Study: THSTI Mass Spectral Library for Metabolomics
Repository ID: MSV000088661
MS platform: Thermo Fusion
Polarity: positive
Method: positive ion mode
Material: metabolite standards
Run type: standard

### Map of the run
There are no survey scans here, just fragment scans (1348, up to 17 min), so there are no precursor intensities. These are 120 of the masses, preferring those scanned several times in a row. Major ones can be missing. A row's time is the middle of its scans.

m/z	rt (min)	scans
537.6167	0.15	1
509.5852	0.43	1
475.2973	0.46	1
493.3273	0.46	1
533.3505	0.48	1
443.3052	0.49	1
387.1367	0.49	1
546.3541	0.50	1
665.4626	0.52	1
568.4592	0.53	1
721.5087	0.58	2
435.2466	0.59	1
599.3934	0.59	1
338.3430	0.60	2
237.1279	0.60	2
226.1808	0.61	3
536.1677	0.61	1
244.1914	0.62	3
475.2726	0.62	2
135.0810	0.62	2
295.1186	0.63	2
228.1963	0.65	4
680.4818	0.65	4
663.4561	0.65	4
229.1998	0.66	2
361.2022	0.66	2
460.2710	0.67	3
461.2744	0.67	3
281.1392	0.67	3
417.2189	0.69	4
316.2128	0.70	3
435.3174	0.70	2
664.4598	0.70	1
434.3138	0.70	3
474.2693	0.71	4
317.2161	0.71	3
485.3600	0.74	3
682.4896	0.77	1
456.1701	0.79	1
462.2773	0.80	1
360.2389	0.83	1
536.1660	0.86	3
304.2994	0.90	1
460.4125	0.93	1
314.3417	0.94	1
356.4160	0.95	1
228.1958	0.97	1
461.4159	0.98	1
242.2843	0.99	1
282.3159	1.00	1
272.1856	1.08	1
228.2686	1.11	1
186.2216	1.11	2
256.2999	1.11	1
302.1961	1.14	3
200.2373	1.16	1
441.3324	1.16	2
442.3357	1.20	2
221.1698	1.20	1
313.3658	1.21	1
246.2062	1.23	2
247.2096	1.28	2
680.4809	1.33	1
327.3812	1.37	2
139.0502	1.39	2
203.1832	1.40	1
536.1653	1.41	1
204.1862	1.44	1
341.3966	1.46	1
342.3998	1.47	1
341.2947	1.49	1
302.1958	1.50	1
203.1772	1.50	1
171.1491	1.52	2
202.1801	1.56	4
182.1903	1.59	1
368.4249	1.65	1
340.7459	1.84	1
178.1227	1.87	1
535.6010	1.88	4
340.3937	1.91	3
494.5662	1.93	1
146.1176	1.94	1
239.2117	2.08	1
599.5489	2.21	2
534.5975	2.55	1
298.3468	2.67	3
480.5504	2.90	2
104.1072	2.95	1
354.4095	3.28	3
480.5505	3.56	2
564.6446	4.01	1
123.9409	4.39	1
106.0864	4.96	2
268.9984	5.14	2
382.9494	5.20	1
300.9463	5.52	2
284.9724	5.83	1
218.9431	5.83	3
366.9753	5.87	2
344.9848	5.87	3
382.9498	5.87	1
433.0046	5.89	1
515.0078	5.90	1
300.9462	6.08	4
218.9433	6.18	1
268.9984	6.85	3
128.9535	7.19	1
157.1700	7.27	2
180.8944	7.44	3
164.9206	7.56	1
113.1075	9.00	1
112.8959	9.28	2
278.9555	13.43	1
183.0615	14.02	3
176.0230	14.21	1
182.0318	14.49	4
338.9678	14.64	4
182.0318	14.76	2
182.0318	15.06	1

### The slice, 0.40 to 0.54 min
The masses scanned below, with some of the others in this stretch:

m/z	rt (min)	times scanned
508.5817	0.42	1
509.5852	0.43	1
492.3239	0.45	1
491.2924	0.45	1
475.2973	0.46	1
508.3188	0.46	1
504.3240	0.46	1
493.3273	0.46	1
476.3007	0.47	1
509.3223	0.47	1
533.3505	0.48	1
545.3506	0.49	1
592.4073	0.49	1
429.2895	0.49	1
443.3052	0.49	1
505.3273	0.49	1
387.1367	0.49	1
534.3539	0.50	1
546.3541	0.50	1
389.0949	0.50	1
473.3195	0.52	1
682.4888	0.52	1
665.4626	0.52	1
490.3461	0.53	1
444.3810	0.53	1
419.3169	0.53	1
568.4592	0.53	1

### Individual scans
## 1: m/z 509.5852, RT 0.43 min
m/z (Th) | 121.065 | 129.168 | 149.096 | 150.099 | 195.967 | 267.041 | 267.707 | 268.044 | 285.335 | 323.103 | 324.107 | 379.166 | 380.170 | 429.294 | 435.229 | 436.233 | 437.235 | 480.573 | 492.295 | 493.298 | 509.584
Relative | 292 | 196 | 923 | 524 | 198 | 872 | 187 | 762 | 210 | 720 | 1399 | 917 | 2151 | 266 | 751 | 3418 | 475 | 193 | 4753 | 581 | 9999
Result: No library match. No confident formula. By mass alone: 149.096 C10H13O+, 121.065 C8H9O+.

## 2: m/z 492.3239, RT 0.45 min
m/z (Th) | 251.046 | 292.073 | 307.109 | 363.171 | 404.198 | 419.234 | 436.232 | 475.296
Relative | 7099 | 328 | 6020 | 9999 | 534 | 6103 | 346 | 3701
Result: [M+NH4]+ of C28H43O4P; best candidate, uncertain: bis(2,4-ditert-butylphenyl) hydrogen phosphate, CC(C)(C)c1ccc(OP(=O)(O)Oc2ccc(C(C)(C)C)cc2C(C)(C)C)c(C(C)(C)C)c1. Estimated probability 0.63. Class: Organic phosphoric acids and derivatives.
Fragment ions: m/z 475.296 C28H44O4P+ (loss of NH3) | m/z 419.234 C24H36O4P+ (loss of C4H11N) | m/z 363.171 C20H28O4P+ | m/z 307.109 C16H20O4P+ | m/z 251.046 C12H12O4P+
Chance of each structure for C28H43O4P [M+NH4]+: bis(2,4-ditert-butylphenyl) hydrogen phosphate, CC(C)(C)c1ccc(OP(=O)(O)Oc2ccc(C(C)(C)C)cc2C(C)(C)C)c(C(C)(C)C)c1 0.63 | bis(2,6-ditert-butylphenyl) hydrogen phosphate, CC(C)(C)c1cccc(C(C)(C)C)c1OP(=O)(O)Oc1c(C(C)(C)C)cccc1C(C)(C)C 0.04 | bis(3,5-ditert-butylphenyl) hydrogen phosphate, CC(C)(C)c1cc(OP(=O)(O)Oc2cc(C(C)(C)C)cc(C(C)(C)C)c2)cc(C(C)(C)C)c1 0.03 | not listed 0.30

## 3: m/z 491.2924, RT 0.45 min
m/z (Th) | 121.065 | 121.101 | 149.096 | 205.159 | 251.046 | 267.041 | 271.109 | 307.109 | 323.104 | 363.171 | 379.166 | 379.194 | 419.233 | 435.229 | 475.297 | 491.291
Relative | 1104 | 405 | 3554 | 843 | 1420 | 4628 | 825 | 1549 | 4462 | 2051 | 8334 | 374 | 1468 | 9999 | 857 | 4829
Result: Likely formula C28H43O5P ([M+H]+, ion C28H44O5P+). Estimated probability 0.75.
Fragment ions: m/z 491.291 C28H44O5P+ precursor | m/z 435.229 C24H36O5P+ (loss of C4H8) | m/z 419.233 C24H36O4P+ (loss of C4H8O) | m/z 379.166 C20H28O5P+ | m/z 363.171 C20H28O4P+ | m/z 323.104 C16H20O5P+ | m/z 307.109 C16H20O4P+ | m/z 271.109 C13H20O4P+ | m/z 267.041 C12H12O5P+ | m/z 251.046 C12H12O4P+ | m/z 205.159 C14H21O+ | m/z 149.096 C10H13O+ | m/z 121.101 C9H13+ | m/z 121.065 C8H9O+

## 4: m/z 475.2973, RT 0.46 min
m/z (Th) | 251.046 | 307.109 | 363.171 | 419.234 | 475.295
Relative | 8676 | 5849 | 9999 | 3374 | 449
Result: Appears at about the same time as scan 2, and the two masses fit one molecule, C28H43O4P, as [M+NH4]+ there and [M+H]+ here. [M+H]+ of C28H43O4P; best candidate, uncertain: bis(2,4-ditert-butylphenyl) hydrogen phosphate, CC(C)(C)c1ccc(OP(=O)(O)Oc2ccc(C(C)(C)C)cc2C(C)(C)C)c(C(C)(C)C)c1. Estimated probability 0.59. Class: Organic phosphoric acids and derivatives.
Fragment ions: m/z 475.295 C28H44O4P+ precursor | m/z 419.234 C24H36O4P+ (loss of C4H8) | m/z 363.171 C20H28O4P+ | m/z 307.109 C16H20O4P+ | m/z 251.046 C12H12O4P+
Chance of each structure for C28H43O4P [M+H]+: bis(2,4-ditert-butylphenyl) hydrogen phosphate, CC(C)(C)c1ccc(OP(=O)(O)Oc2ccc(C(C)(C)C)cc2C(C)(C)C)c(C(C)(C)C)c1 0.59 | not listed 0.41

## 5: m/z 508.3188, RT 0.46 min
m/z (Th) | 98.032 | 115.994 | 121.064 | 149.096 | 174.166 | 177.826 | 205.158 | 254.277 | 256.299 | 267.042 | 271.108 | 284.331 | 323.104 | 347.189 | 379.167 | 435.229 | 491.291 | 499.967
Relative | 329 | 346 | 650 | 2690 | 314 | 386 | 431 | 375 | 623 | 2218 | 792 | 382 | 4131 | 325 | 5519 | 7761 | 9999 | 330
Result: Comes out with scan 3, and the two masses fit one molecule, C28H43O5P, as [M+H]+ there and [M+NH4]+ here. So this ion is probably C28H47NO5P+.
Fragment ions: m/z 491.291 C28H44O5P+ (loss of NH3) | m/z 435.229 C24H36O5P+ (loss of C4H11N) | m/z 379.167 C20H28O5P+ | m/z 323.104 C16H20O5P+ | m/z 271.108 C13H20O4P+ | m/z 267.042 C12H12O5P+ | m/z 256.299 C17H38N+ | m/z 205.158 C14H21O+ | m/z 149.096 C10H13O+ | m/z 121.064 C8H9O+

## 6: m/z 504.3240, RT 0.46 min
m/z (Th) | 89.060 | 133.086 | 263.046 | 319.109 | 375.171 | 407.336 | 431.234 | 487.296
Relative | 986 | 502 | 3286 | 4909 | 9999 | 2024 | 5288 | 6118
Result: Tentative composition C29H47NO4P+. A better scan would help confirm this. Estimated probability 0.73.
Fragment ions: m/z 487.296 C29H44O4P+ (loss of NH3) | m/z 431.234 C25H36O4P+ (loss of C4H11N) | m/z 375.171 C21H28O4P+ | m/z 319.109 C17H20O4P+ | m/z 263.046 C13H12O4P+

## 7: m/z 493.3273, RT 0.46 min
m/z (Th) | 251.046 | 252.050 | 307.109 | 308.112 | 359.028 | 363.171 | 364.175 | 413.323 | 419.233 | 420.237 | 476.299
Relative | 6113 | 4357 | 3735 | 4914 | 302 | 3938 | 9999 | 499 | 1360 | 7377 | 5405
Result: Tentative composition C28H47NO4P+. What was isolated is the M+1 isotope of that ion.

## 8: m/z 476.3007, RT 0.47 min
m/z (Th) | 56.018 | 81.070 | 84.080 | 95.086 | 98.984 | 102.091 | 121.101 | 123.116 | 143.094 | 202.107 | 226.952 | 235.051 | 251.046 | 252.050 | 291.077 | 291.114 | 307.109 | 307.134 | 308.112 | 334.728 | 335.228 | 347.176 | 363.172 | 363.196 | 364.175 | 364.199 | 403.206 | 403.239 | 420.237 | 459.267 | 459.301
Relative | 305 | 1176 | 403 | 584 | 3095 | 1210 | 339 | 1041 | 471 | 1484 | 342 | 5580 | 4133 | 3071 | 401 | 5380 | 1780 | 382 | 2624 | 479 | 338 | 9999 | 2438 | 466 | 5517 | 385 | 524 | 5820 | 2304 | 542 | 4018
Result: Likely formula C28H43O4P ([M+H]+, ion C28H44O4P+). What was isolated is the M+1 isotope of that ion. Estimated probability 0.73.

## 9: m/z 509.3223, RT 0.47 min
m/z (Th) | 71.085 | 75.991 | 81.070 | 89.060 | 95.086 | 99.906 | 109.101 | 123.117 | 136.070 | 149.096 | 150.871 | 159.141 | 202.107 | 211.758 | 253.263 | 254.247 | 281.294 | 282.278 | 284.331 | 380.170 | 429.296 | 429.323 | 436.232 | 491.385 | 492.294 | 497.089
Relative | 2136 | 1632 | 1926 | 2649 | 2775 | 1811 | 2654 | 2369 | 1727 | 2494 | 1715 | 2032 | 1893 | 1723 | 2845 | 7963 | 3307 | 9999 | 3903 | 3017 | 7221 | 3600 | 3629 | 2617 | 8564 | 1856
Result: Tentative composition C27H45N2O7+. A better scan would help confirm this. Estimated probability 0.78.
Fragment ions: m/z 492.294 C27H42NO7+ (loss of NH3) | m/z 436.232 C23H34NO7+ (loss of C4H11N) | m/z 429.296 C22H41N2O6+ (loss of C5H4O) | m/z 380.170 C19H26NO7+ | m/z 282.278 C18H36NO+ | m/z 281.294 C18H37N2+ | m/z 254.247 C16H32NO+ | m/z 253.263 C16H33N2+ | m/z 202.107 C9H16NO4+ | m/z 149.096 C10H13O+ | m/z 123.117 C9H15+ | m/z 109.101 C8H13+ | m/z 95.086 C7H11+ | m/z 81.070 C6H9+ | m/z 71.085 C5H11+

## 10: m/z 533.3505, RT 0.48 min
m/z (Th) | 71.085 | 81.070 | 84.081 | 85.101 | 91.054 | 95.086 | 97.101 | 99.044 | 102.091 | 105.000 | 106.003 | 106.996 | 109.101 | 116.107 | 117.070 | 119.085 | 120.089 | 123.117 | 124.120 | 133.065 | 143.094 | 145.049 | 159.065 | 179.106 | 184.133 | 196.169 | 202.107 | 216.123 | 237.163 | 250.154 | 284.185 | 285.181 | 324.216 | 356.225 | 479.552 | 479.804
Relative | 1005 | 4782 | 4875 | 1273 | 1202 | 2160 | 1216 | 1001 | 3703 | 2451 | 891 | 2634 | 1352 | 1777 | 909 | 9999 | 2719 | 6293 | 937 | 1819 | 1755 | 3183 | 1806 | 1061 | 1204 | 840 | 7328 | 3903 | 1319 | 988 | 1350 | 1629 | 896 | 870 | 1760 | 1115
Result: Tentative composition C30H50N2O4P+. This ion alone may not settle the call. Estimated probability 0.77.
Fragment ions: m/z 237.163 C18H21+ | m/z 196.169 C12H22NO+ | m/z 133.065 C9H9O+ | m/z 123.117 C9H15+ | m/z 119.085 C9H11+ | m/z 117.070 C9H9+ | m/z 116.107 C6H14NO+ | m/z 109.101 C8H13+ | m/z 102.091 C5H12NO+ | m/z 97.101 C7H13+ | m/z 95.086 C7H11+ | m/z 91.054 C7H7+ | m/z 85.101 C6H13+ | m/z 84.081 C5H10N+ | m/z 81.070 C6H9+ | m/z 71.085 C5H11+

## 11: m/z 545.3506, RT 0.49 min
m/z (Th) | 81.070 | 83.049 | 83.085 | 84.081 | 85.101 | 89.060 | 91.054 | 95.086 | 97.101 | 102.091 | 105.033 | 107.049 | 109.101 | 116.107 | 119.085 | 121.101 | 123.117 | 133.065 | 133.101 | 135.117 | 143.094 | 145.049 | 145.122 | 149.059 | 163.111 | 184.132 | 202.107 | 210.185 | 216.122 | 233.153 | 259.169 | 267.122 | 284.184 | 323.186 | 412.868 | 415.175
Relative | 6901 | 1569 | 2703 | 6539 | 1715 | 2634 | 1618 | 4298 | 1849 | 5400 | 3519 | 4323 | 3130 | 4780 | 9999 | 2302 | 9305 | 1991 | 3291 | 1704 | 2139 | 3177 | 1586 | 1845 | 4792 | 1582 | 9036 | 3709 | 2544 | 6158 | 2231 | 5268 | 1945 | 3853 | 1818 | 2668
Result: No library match. No confident formula. By mass alone: 145.122 C8H17O2+, 135.117 C10H15+, 133.101 C10H13+, 123.117 C9H15+, 121.101 C9H13+, 119.085 C9H11+, 116.107 C6H14NO+, 109.101 C8H13+, 107.049 C7H7O+, 102.091 C5H12NO+, 97.101 C7H13+, 95.086 C7H11+, 91.054 C7H7+, 89.060 C4H9O2+, 85.101 C6H13+, 84.081 C5H10N+, 83.085 C6H11+, 83.049 C5H7O+, 81.070 C6H9+. Often a marker: 91.054 (benzyl or tropylium), 89.060 (polyethylene glycol unit), 84.081 (lysine or pipecolate immonium); isomers are possible.

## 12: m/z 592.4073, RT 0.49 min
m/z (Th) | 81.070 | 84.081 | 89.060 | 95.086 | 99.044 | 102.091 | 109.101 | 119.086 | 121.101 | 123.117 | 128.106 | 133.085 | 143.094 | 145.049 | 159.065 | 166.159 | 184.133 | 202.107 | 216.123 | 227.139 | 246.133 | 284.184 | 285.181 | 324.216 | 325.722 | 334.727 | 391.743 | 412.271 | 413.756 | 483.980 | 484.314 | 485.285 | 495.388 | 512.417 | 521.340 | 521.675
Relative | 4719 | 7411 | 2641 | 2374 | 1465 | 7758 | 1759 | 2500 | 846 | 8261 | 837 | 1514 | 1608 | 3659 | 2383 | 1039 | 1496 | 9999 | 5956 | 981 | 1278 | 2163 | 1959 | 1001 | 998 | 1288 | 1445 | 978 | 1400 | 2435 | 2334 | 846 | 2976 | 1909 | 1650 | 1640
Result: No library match. Candidate ion formulas, none certain: C30H58NO10+ 0.60. If C30H58NO10+: fragment formulas: 495.388 C26H55O8+, 484.314 C22H46NO10+, 324.216 C18H30NO4+, 284.184 C15H26NO4+, 246.133 C11H20NO5+, 216.123 C10H18NO4+, 202.107 C9H16NO4+, 184.133 C10H18NO2+, 166.159 C11H20N+, 159.065 C7H11O4+, 145.049 C6H9O4+, 133.085 C6H13O3+, 123.117 C9H15+, 121.101 C9H13+, 119.086 C9H11+, 109.101 C8H13+, 99.044 C5H7O2+, 95.086 C7H11+, 89.060 C4H9O2+, 81.070 C6H9+.

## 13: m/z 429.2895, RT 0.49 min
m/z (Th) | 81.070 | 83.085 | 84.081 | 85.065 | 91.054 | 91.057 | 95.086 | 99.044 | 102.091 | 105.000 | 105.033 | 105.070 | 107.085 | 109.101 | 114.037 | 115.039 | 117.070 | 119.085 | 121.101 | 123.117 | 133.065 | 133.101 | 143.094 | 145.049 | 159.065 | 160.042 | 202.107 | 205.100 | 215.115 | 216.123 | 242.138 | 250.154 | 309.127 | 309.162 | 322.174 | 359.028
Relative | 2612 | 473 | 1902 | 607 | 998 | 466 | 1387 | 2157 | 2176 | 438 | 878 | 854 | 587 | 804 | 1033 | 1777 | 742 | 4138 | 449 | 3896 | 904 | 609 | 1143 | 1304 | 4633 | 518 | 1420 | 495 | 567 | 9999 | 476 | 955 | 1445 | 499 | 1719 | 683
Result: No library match. No confident formula. By mass alone: 133.101 C10H13+, 123.117 C9H15+, 119.085 C9H11+, 117.070 C9H9+, 115.039 C5H7O3+, 109.101 C8H13+, 107.085 C8H11+, 105.070 C8H9+, 102.091 C5H12NO+, 99.044 C5H7O2+, 95.086 C7H11+, 91.054 C7H7+, 85.065 C5H9O+, 84.081 C5H10N+, 81.070 C6H9+. Often a marker: 84.081 (lysine or pipecolate immonium); isomers are possible.

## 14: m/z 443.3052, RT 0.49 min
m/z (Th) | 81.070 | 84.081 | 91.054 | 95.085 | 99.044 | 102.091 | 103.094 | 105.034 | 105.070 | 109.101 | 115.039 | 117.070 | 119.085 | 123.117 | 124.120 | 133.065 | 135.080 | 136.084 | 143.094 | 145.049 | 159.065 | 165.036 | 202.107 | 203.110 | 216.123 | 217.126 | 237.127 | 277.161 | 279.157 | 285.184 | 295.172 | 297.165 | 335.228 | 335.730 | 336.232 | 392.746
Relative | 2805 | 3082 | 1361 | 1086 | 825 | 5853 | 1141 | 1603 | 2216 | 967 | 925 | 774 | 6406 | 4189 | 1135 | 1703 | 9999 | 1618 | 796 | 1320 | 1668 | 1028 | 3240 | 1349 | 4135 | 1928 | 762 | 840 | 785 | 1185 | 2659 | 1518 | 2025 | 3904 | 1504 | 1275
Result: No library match. No confident formula. By mass alone: 135.080 C9H11O+, 123.117 C9H15+, 119.085 C9H11+, 117.070 C9H9+, 115.039 C5H7O3+, 109.101 C8H13+, 105.070 C8H9+, 102.091 C5H12NO+, 95.085 C7H11+, 91.054 C7H7+, 84.081 C5H10N+, 81.070 C6H9+. Often a marker: 84.081 (lysine or pipecolate immonium); isomers are possible.

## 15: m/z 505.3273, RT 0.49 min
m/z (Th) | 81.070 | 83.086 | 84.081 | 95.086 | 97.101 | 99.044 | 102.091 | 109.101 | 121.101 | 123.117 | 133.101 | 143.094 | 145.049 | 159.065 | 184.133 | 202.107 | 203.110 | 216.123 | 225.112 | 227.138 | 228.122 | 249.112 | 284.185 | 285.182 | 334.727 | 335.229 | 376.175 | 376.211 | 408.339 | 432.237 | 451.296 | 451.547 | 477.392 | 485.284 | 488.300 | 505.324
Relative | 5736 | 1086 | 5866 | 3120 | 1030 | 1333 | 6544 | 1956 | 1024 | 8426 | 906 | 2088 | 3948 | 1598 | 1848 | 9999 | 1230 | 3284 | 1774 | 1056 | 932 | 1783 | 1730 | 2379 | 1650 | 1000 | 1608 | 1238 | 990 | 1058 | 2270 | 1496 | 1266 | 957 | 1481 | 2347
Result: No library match. Candidate ion formulas, none certain: C28H45N2O6+ 0.55. If C28H45N2O6+: fragments: 488.300 C28H42NO6+, 451.296 C28H39N2O3+, 432.237 C24H34NO6+, 376.211 C21H30NO5+, 376.175 C20H26NO6+, 284.185 C15H26NO4+, 249.112 C14H17O4+, 228.122 C11H18NO4+, 227.138 C11H19N2O3+, 225.112 C12H17O4+, 216.123 C10H18NO4+, 202.107 C9H16NO4+, 184.133 C10H18NO2+, 159.065 C7H11O4+, 145.049 C6H9O4+, 133.101 C10H13+, 123.117 C9H15+, 121.101 C9H13+, 109.101 C8H13+, 102.091 C5H12NO+, 99.044 C5H7O2+, 97.101 C7H13+, 95.086 C7H11+, 84.081 C5H10N+, 83.086 C6H11+, 81.070 C6H9+. Losses from the precursor: NH3 to 488.300, 3 H2O to 451.296.

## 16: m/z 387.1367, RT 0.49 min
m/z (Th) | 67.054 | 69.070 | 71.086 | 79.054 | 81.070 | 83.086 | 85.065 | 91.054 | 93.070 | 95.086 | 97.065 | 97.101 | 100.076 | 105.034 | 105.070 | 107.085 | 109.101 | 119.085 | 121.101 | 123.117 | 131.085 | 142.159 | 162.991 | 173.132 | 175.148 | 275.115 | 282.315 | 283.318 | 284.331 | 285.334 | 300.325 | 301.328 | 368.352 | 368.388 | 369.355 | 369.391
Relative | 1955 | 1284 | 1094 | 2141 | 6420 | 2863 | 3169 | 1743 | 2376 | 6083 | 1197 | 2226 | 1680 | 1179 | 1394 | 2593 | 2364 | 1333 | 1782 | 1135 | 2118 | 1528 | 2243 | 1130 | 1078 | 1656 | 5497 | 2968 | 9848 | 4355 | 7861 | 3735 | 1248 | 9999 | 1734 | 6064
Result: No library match. No confident formula. By mass alone: 173.132 C13H17+, 142.159 C9H20N+, 131.085 C10H11+, 123.117 C9H15+, 121.101 C9H13+, 119.085 C9H11+, 109.101 C8H13+, 107.085 C8H11+, 105.070 C8H9+, 100.076 C5H10NO+, 97.101 C7H13+, 97.065 C6H9O+, 95.086 C7H11+, 93.070 C7H9+, 91.054 C7H7+, 85.065 C5H9O+, 83.086 C6H11+, 81.070 C6H9+, 79.054 C6H7+, 71.086 C5H11+, 69.070 C5H9+, 67.054 C5H7+. Often a marker: 91.054 (benzyl or tropylium); isomers are possible.

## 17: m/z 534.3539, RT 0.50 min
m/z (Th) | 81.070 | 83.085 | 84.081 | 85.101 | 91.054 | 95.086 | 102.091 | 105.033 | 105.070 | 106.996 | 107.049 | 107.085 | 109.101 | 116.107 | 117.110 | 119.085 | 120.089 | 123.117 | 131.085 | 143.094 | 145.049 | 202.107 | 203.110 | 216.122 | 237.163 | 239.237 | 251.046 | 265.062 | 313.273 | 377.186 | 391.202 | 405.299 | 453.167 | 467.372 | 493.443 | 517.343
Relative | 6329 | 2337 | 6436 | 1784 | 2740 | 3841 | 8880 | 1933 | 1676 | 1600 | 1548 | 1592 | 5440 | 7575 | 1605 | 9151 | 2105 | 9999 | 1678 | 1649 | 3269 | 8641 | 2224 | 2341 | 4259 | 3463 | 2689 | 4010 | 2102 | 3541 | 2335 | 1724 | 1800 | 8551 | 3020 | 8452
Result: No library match. Candidate ion formulas, none certain: C25H54NNaO7P+ 0.48. By mass alone: 131.085 C10H11+, 123.117 C9H15+, 119.085 C9H11+, 116.107 C6H14NO+, 109.101 C8H13+, 107.085 C8H11+, 107.049 C7H7O+, 105.070 C8H9+, 102.091 C5H12NO+, 95.086 C7H11+, 91.054 C7H7+, 85.101 C6H13+, 84.081 C5H10N+, 83.085 C6H11+, 81.070 C6H9+. Often a marker: 91.054 (benzyl or tropylium), 84.081 (lysine or pipecolate immonium); isomers are possible.

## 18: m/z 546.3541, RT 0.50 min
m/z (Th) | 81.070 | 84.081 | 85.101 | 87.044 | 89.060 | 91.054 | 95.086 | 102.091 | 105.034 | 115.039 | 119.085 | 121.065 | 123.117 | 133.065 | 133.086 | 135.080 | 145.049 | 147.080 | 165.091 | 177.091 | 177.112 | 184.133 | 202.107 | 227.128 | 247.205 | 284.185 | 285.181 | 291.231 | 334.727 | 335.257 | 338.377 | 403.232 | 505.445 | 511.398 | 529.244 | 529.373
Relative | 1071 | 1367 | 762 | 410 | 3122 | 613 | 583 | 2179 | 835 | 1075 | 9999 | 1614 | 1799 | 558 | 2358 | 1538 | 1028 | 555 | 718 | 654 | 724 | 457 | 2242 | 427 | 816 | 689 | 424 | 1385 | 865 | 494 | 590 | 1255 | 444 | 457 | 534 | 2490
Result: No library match. No confident formula. By mass alone: 135.080 C9H11O+, 133.086 C6H13O3+, 123.117 C9H15+, 121.065 C8H9O+, 119.085 C9H11+, 115.039 C5H7O3+, 102.091 C5H12NO+, 95.086 C7H11+, 91.054 C7H7+, 89.060 C4H9O2+, 85.101 C6H13+, 84.081 C5H10N+, 81.070 C6H9+. Often a marker: 133.086 (polyethylene glycol unit), 89.060 (polyethylene glycol unit); isomers are possible.

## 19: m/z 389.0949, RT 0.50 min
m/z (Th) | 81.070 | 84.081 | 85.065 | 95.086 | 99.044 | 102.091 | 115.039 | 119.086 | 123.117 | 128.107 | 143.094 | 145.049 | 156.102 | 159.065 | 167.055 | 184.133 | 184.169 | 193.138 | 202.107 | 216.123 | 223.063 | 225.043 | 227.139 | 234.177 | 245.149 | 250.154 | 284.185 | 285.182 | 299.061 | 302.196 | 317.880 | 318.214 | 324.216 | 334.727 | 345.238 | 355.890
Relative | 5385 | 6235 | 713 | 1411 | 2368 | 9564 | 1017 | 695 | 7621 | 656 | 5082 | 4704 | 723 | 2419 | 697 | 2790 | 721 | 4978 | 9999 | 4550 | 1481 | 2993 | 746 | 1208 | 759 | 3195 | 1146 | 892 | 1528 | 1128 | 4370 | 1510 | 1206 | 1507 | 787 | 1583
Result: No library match. No confident formula. By mass alone: 156.102 C8H14NO2+, 128.107 C7H14NO+, 123.117 C9H15+, 119.086 C9H11+, 115.039 C5H7O3+, 102.091 C5H12NO+, 99.044 C5H7O2+, 95.086 C7H11+, 85.065 C5H9O+, 84.081 C5H10N+, 81.070 C6H9+. Often a marker: 84.081 (lysine or pipecolate immonium); isomers are possible.

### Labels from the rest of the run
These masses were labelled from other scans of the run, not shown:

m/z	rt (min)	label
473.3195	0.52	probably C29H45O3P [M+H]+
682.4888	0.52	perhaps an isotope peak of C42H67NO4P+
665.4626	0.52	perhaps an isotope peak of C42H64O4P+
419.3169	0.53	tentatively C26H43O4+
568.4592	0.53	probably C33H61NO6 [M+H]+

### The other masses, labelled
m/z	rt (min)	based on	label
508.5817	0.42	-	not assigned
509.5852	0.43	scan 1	not assigned
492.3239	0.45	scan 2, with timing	probably [M+NH4]+ of the molecule that gives 475.2973 (C28H43O4P), usually a lab contaminant
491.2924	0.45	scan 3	probably C28H43O5P [M+H]+
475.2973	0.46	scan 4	tentatively bis(2,4-ditert-butylphenyl) hydrogen phosphate, C28H43O4P [M+H]+, usually a lab contaminant
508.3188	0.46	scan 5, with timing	probably [M+NH4]+ of the molecule that gives 491.2924 (C28H43O5P)
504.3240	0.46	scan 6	tentatively C29H47NO4P+
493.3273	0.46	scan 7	perhaps an isotope peak of C28H47NO4P+
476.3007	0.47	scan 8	perhaps an isotope peak of C28H44O4P+
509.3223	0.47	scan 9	tentatively C27H45N2O7+
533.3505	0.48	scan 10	tentatively C30H50N2O4P+
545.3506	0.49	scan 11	not assigned
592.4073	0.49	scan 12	not assigned
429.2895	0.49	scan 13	not assigned
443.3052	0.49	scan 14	not assigned
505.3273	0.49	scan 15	not assigned
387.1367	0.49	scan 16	not assigned
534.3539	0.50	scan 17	not assigned
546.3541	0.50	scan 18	not assigned
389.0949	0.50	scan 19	not assigned
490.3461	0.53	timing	probably [M+NH4]+ of the molecule that gives 473.3195 (C29H45O3P)
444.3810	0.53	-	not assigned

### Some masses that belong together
- At 0.45 min, 2 masses probably come from one molecule, C28H43O5P: 491.2924 [M+H]+ and 508.3188 [M+NH4]+.
- At 0.46 min, 2 masses probably come from one molecule, tentatively bis(2,4-ditert-butylphenyl) hydrogen phosphate (C28H43O4P), usually a lab contaminant: 475.2973 [M+H]+ and 492.3239 [M+NH4]+.
- At 0.52 min, 2 masses probably come from one molecule, C29H45O3P: 473.3195 [M+H]+ and 490.3461 [M+NH4]+.